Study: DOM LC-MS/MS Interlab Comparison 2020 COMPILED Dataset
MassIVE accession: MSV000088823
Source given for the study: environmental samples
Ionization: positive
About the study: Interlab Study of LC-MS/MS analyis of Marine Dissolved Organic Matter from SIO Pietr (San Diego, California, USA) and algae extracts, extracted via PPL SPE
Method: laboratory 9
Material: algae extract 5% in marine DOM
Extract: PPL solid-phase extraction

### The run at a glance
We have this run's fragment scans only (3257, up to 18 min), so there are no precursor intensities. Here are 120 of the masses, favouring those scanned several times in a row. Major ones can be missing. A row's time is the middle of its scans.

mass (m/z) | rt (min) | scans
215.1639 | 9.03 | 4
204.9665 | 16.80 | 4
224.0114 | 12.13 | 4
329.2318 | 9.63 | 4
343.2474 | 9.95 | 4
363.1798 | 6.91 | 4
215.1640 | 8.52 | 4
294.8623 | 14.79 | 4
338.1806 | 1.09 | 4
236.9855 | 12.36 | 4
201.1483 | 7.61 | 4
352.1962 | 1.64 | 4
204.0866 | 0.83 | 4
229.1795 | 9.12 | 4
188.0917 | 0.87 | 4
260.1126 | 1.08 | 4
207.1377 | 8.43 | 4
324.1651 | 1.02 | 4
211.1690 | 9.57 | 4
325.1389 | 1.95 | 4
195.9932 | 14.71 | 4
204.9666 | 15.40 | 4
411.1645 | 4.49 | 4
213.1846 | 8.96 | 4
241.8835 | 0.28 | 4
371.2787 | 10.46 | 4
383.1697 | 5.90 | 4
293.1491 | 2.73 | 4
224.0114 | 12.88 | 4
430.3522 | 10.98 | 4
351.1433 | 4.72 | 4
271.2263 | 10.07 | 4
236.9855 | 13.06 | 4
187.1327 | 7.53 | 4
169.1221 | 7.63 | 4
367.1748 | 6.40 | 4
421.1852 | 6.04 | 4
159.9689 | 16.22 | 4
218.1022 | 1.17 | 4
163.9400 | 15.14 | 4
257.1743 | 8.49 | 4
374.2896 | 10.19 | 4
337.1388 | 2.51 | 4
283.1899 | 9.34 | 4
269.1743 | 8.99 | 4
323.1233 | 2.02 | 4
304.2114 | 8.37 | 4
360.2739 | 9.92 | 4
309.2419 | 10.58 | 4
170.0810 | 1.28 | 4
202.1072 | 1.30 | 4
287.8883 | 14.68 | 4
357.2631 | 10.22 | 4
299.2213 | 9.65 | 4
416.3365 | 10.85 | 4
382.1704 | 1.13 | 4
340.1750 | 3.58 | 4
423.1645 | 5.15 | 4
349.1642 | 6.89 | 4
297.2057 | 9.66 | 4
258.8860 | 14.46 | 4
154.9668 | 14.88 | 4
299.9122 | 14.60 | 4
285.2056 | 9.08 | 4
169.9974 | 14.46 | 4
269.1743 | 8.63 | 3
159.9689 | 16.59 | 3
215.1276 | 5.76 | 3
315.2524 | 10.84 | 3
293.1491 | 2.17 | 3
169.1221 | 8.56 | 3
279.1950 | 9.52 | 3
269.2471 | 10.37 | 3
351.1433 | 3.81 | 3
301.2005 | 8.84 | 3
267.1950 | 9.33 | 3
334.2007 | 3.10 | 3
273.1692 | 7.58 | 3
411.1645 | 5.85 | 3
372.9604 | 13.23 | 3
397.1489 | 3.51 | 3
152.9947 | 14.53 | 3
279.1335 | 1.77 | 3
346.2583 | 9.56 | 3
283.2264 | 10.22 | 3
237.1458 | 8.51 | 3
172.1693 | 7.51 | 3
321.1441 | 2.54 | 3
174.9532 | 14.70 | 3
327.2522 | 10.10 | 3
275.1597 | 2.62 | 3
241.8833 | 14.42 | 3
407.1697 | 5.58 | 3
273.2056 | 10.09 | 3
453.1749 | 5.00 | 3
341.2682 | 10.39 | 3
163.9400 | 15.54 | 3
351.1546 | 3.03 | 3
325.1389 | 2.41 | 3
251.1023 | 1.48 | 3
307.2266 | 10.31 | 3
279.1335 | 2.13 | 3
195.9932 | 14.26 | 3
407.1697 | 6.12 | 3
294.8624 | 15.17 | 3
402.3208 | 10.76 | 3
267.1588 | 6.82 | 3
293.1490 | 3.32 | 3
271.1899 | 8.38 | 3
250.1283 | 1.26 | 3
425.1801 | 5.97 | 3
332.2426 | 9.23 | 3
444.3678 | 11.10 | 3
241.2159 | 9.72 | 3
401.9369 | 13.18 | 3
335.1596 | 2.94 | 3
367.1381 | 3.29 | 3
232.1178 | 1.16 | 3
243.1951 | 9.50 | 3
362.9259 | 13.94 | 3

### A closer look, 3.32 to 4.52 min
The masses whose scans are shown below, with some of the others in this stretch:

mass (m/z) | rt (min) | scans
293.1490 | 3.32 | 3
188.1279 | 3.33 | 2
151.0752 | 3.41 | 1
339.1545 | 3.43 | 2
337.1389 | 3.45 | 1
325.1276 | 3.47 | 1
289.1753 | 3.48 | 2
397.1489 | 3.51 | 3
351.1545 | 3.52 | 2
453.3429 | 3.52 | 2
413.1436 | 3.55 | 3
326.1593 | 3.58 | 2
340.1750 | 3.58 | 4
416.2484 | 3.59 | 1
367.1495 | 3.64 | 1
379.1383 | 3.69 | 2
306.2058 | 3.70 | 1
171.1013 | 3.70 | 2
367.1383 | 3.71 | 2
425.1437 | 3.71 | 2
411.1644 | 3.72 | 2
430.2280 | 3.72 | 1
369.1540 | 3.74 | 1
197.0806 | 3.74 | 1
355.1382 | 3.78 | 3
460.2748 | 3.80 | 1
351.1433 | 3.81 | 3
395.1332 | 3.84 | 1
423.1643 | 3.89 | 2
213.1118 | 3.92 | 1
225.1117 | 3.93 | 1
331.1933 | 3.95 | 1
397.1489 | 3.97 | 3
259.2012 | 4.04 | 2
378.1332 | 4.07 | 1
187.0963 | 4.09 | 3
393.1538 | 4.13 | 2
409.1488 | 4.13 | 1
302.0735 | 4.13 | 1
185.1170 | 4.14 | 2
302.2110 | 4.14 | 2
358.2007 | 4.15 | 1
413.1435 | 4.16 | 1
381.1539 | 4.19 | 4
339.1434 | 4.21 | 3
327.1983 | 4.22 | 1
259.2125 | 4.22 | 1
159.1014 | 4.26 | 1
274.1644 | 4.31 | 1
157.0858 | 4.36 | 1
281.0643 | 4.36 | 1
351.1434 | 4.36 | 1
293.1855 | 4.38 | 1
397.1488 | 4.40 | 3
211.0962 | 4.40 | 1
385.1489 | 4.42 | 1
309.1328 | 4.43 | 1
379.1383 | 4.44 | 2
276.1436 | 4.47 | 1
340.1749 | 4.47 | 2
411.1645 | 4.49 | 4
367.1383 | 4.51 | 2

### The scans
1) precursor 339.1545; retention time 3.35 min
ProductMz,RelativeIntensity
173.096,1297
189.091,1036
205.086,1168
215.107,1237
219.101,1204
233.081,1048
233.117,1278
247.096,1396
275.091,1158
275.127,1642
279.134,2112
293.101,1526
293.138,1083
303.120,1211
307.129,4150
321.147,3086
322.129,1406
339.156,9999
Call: Neutral losses: NH3 to 322.129, CH4O to 307.129, C2H4O2 to 279.134. Peaks explained: 322.129 C16H20NO6+, 307.129 C15H19N2O5+, 279.134 C14H19N2O4+. Tentative composition C16H23N2O6+. Estimated probability 0.59.

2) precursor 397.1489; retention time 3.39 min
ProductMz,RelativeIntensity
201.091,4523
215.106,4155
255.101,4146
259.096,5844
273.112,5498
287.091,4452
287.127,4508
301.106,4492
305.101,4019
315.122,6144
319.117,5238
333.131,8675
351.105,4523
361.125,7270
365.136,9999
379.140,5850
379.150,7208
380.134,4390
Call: Neutral losses: H2O to 379.140. Tentative composition C19H25O9+. This ion alone may not settle the call.

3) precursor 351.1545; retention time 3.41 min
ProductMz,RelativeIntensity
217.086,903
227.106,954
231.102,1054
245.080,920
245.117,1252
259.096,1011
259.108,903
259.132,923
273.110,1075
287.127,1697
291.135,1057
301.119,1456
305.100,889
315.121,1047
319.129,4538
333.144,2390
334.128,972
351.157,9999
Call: Neutral losses: NH3 to 334.128, H2O to 333.144, CH4O to 319.129, C2H4O2 to 291.135. Peaks explained: 333.144 C17H21N2O5+, 319.129 C16H19N2O5+, 301.119 C16H17N2O4+. Tentative composition C17H23N2O6+. Estimated probability 0.75.

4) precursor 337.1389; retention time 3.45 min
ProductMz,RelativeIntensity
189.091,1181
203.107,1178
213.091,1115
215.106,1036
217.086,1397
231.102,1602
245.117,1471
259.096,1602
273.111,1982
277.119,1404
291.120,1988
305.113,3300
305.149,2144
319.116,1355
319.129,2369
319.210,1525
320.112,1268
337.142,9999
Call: Neutral losses: NH3 to 320.112, H2O to 319.129, CH4O to 305.113, C2H4O2 to 277.119. The ion is C16H21N2O6+. This scan alone may not settle the call. Estimated probability 0.97.

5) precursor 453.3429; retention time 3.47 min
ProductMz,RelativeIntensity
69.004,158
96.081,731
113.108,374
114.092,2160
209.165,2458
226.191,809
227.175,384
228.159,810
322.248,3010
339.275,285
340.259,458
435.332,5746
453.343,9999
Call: Fragment formulas: 228.159 C12H22NO3+, 227.175 C12H23N2O2+, 226.191 C12H24N3O+, 209.165 C12H21N2O+, 114.092 C6H12NO+, 96.081 C6H10N+. The ion is C24H45N4O4+.

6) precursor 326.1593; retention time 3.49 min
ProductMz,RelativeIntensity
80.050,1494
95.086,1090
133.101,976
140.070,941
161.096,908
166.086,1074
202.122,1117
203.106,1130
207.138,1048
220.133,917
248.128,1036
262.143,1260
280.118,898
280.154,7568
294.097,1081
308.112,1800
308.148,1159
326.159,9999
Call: Neutral losses: CH2O2 to 280.154, C2H6O to 280.118, CH2O2 + H2O to 262.143. Fragment formulas: 203.106 C13H15O2+, 202.122 C13H16NO+, 95.086 C7H11+, 80.050 C5H6N+. Ion C16H24NO6+, likely [M+H]+ of C16H23NO6; structure open.

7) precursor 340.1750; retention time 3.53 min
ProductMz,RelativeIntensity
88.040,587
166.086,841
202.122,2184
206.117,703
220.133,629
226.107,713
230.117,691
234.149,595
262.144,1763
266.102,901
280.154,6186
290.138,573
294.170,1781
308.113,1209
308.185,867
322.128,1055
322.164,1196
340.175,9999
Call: Neutral losses: CH2O2 to 294.170, C2H4O2 to 280.154. Ion C17H26NO6+, likely [M+H]+ of C17H25NO6; structure open. Estimated probability 0.86.

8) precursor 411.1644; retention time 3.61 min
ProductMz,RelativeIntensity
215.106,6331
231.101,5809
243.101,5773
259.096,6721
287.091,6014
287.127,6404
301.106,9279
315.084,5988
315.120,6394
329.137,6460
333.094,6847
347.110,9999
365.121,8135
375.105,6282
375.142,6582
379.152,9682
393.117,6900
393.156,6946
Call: Neutral losses: H2O to 393.156, C6H12O6 to 231.101. Tentative composition C20H27O9+. This scan alone may not settle the call.

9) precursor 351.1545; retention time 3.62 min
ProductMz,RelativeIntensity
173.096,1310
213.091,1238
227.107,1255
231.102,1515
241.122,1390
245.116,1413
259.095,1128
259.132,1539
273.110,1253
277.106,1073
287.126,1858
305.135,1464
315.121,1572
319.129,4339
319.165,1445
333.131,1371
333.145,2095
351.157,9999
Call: Neutral losses: H2O to 333.145, CH4O to 319.129. Tentative composition C17H23N2O6+. Estimated probability 0.75.

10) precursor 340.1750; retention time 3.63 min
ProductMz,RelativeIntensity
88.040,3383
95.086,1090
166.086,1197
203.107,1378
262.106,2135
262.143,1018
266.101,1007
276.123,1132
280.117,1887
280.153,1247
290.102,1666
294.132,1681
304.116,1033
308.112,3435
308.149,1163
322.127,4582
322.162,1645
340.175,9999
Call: Neutral losses: CH4O to 308.149. The ion is C17H26NO6+. This scan alone may not settle the call.

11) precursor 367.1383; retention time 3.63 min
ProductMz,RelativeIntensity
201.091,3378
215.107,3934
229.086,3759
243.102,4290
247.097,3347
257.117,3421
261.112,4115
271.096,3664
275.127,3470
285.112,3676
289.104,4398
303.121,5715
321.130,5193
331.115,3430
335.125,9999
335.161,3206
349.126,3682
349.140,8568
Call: Ion C18H23O8+, likely [M+H]+ of C18H22O8; structure open.

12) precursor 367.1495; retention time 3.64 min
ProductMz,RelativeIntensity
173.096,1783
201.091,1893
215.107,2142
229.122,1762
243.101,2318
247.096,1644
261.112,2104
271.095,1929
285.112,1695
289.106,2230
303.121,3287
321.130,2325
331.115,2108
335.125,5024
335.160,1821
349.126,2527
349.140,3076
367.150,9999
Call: Neutral losses: H2O to 349.140, CH4O to 335.125. Ion C17H23N2O7+, likely [M+H]+ of C17H22N2O7; structure open. This scan alone may not settle the call. Estimated probability 0.79.

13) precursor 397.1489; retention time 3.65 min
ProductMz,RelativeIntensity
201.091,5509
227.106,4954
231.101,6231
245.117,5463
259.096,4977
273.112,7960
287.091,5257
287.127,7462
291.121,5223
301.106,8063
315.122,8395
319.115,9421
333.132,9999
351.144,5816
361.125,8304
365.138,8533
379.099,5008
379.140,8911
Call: Neutral losses: H2O to 379.140, CH2O2 to 351.144. Ion C19H25O9+, likely [M+H]+ of C19H24O9; structure open.

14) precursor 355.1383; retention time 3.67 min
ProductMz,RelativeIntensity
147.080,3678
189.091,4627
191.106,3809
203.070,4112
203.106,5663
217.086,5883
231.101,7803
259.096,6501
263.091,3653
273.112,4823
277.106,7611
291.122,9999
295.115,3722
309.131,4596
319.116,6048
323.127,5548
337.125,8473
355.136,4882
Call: Peaks explained: 259.096 C15H15O4+, 231.101 C14H15O3+. Ion C17H23O8+, likely [M+H]+ of C17H22O8; structure open. Estimated probability 0.91.

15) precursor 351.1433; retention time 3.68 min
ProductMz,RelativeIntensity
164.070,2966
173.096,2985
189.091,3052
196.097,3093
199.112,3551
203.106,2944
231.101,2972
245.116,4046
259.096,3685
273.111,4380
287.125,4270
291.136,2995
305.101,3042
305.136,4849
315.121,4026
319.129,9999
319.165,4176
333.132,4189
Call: Neutral losses: C6H10O5 to 189.091. Tentative composition C18H23O7+. This scan alone may not settle the call.

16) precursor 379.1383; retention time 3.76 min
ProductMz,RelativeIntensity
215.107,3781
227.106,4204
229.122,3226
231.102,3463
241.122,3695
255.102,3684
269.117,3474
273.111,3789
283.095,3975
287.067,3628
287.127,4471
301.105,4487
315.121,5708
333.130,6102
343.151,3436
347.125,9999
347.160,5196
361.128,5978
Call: Neutral losses: H2O to 361.128. The ion is C19H23O8+. This ion alone may not settle the call.

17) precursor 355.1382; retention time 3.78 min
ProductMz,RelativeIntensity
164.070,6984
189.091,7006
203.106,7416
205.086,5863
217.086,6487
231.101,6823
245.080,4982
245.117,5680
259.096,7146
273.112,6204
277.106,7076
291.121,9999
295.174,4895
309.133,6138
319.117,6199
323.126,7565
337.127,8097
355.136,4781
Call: Assigned product ions: 259.096 C15H15O4+, 203.106 C13H15O2+. Ion C17H23O8+, likely [M+H]+ of C17H22O8; structure open. Estimated probability 0.94.

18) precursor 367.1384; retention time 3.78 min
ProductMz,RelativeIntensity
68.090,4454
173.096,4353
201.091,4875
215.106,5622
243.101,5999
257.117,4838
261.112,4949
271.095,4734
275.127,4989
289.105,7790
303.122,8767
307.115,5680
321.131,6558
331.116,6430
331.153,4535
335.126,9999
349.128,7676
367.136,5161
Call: The ion is C18H23O8+. This scan alone may not settle the call.

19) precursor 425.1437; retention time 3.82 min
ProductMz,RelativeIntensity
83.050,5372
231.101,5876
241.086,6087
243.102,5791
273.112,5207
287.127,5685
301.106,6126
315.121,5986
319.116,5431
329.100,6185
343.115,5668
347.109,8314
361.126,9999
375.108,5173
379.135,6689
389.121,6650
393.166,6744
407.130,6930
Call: The ion is C20H25O10+. This scan alone may not settle the call.

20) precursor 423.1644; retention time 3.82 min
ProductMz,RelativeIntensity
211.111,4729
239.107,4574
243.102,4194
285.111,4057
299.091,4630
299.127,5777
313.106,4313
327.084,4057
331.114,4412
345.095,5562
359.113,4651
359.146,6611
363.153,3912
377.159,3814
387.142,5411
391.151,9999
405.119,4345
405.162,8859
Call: Neutral losses: CH2O2 to 377.159, C6H12O6 to 243.102. The ion is C21H27O9+. This scan alone may not settle the call.

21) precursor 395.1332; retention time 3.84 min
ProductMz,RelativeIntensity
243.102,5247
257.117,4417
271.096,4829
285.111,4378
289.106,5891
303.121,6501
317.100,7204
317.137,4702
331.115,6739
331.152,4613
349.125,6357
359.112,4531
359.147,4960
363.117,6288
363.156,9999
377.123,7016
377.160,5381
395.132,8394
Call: Neutral losses: H2O to 377.123. The ion is C19H23O9+. This scan alone may not settle the call.

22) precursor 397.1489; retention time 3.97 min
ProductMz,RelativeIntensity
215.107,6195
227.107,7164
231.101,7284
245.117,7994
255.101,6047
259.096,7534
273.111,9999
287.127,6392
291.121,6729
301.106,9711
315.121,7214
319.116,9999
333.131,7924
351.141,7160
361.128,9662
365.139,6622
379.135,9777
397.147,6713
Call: The ion is C19H25O9+. This scan alone may not settle the call.

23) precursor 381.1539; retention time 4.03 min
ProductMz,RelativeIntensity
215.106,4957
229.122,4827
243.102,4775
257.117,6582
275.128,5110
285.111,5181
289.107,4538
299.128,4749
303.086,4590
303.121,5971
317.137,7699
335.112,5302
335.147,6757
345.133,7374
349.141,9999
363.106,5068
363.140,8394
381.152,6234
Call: Neutral losses: 2 H2O to 345.133. Ion C19H25O8+, likely [M+H]+ of C19H24O8; structure open.

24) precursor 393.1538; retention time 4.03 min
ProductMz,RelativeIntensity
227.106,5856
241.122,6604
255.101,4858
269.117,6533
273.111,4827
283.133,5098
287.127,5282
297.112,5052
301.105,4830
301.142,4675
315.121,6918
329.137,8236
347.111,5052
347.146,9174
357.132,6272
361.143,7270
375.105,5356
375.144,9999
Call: Neutral losses: H2O to 375.144. The ion is C20H25O8+. This scan alone may not settle the call.

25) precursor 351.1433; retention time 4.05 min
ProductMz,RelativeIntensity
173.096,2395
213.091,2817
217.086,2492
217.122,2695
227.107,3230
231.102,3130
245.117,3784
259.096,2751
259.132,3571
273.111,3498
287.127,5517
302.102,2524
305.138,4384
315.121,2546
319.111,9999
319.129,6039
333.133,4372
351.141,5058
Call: Neutral losses: H2O to 333.133, CH2O2 + H2O to 287.127. By mass alone: 173.096 C12H13O+. No formula scored well. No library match.

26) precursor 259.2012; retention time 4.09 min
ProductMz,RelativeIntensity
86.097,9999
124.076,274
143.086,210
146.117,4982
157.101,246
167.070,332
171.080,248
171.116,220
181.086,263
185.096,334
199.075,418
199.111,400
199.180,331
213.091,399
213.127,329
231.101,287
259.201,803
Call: Assigned ions: 146.117 C7H16NO2+, 86.097 C5H12N+. [M+H]+ of C13H26N2O3; a weak lead is Leu-leu-ome, COC(=O)C(CC(C)C)NC(=O)C(N)CC(C)C or something close to it. Estimated probability 0.57. Likely class: Carboxylic acids and derivatives.

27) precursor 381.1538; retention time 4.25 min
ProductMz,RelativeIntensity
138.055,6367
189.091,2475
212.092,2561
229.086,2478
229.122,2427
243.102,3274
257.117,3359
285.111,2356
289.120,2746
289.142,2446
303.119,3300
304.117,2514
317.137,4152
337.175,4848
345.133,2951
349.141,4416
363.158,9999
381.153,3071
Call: Neutral losses: 2 H2O to 345.133. Ion C19H25O8+, likely [M+H]+ of C19H24O8; structure open.

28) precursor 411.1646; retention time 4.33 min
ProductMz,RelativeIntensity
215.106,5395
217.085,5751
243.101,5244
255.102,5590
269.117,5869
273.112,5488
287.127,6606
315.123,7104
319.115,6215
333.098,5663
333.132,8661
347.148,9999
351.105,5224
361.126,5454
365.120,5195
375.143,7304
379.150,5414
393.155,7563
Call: Neutral losses: H2O to 393.155. Ion C20H27O9+, likely [M+H]+ of C20H26O9; structure open.

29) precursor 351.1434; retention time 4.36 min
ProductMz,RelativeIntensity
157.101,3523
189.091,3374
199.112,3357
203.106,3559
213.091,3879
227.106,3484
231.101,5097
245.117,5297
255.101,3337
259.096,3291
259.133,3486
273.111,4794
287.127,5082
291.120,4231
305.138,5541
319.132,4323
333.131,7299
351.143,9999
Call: Neutral losses: CH2O2 + H2O to 287.127, C6H10O5 to 189.091. Assigned product ions: 245.117 C15H17O3+, 231.101 C14H15O3+, 213.091 C14H13O2+. Ion C18H23O7+, likely [M+H]+ of C18H22O7; structure open. Estimated probability 0.86.

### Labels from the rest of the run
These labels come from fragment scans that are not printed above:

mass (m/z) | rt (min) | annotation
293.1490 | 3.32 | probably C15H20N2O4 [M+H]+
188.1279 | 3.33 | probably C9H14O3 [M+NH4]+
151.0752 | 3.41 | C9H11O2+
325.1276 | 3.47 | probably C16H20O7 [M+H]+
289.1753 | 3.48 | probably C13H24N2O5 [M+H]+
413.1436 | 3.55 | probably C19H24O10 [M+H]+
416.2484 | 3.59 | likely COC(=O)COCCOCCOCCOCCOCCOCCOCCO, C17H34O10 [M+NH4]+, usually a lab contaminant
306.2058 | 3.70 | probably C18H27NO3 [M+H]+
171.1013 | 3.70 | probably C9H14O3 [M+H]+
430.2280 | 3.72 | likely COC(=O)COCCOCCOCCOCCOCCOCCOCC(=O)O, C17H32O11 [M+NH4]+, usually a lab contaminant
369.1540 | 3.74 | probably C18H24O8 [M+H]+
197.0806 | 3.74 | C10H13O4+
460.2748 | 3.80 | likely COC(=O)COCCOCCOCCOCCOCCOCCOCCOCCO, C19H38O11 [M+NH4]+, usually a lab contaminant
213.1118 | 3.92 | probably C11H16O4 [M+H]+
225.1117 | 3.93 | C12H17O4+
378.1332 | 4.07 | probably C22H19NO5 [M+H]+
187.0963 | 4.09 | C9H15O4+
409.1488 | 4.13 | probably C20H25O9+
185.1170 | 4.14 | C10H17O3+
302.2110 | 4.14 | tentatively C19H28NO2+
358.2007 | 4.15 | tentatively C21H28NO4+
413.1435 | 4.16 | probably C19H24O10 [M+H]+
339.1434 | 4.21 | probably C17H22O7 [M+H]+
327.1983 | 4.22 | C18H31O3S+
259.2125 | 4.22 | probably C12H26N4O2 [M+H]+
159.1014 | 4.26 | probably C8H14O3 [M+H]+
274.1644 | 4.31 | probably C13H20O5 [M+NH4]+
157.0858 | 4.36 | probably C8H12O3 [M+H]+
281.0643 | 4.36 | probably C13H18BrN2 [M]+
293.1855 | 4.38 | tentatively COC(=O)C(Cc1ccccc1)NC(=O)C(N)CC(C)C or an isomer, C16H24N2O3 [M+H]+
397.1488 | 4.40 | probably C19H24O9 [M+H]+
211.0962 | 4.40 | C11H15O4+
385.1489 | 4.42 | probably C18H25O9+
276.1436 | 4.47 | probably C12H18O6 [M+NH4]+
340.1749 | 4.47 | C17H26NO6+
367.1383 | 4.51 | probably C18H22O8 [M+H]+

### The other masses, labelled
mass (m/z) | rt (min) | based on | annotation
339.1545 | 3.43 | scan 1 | tentatively C16H23N2O6+
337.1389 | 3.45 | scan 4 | probably C16H21N2O6+
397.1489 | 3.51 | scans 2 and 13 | probably C19H24O9 [M+H]+
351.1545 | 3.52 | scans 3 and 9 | tentatively C17H23N2O6+
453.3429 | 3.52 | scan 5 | probably C24H45N4O4+
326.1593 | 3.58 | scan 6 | probably C16H23NO6 [M+H]+
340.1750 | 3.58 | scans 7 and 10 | probably C17H25NO6 [M+H]+
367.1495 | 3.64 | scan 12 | probably C17H22N2O7 [M+H]+
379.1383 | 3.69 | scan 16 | probably C19H23O8+
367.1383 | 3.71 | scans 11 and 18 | probably C18H22O8 [M+H]+
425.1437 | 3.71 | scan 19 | probably C20H25O10+
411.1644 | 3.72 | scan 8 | tentatively C20H27O9+
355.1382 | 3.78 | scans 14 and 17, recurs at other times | probably C17H22O8 [M+H]+ (perhaps background, or a peak's tail)
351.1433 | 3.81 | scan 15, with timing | probably [M+H-H2O]+ of the molecule that gives 369.1540 (C18H24O8)
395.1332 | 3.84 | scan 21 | probably C19H23O9+
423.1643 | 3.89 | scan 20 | probably C21H27O9+
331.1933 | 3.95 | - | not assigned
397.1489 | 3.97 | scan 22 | probably C19H25O9+
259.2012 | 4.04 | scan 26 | tentatively Leu-leu-ome or an isomer, C13H26N2O3 [M+H]+
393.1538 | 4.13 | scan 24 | probably C20H25O8+
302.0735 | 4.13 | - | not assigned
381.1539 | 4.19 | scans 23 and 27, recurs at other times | probably C19H24O8 [M+H]+ (perhaps background, or a peak's tail)
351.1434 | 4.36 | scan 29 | probably C18H22O7 [M+H]+
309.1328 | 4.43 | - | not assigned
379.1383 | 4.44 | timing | probably [M+H-H2O]+ of the molecule that gives 397.1488 (C19H24O9)
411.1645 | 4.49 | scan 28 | probably C20H26O9 [M+H]+

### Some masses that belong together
- At 3.74 min, 2 masses probably come from one molecule, C18H24O8: 369.1540 [M+H]+ and 351.1433 [M+H-H2O]+.
- At 4.40 min, 2 masses probably come from one molecule, C19H24O9: 397.1488 [M+H]+ and 379.1383 [M+H-H2O]+.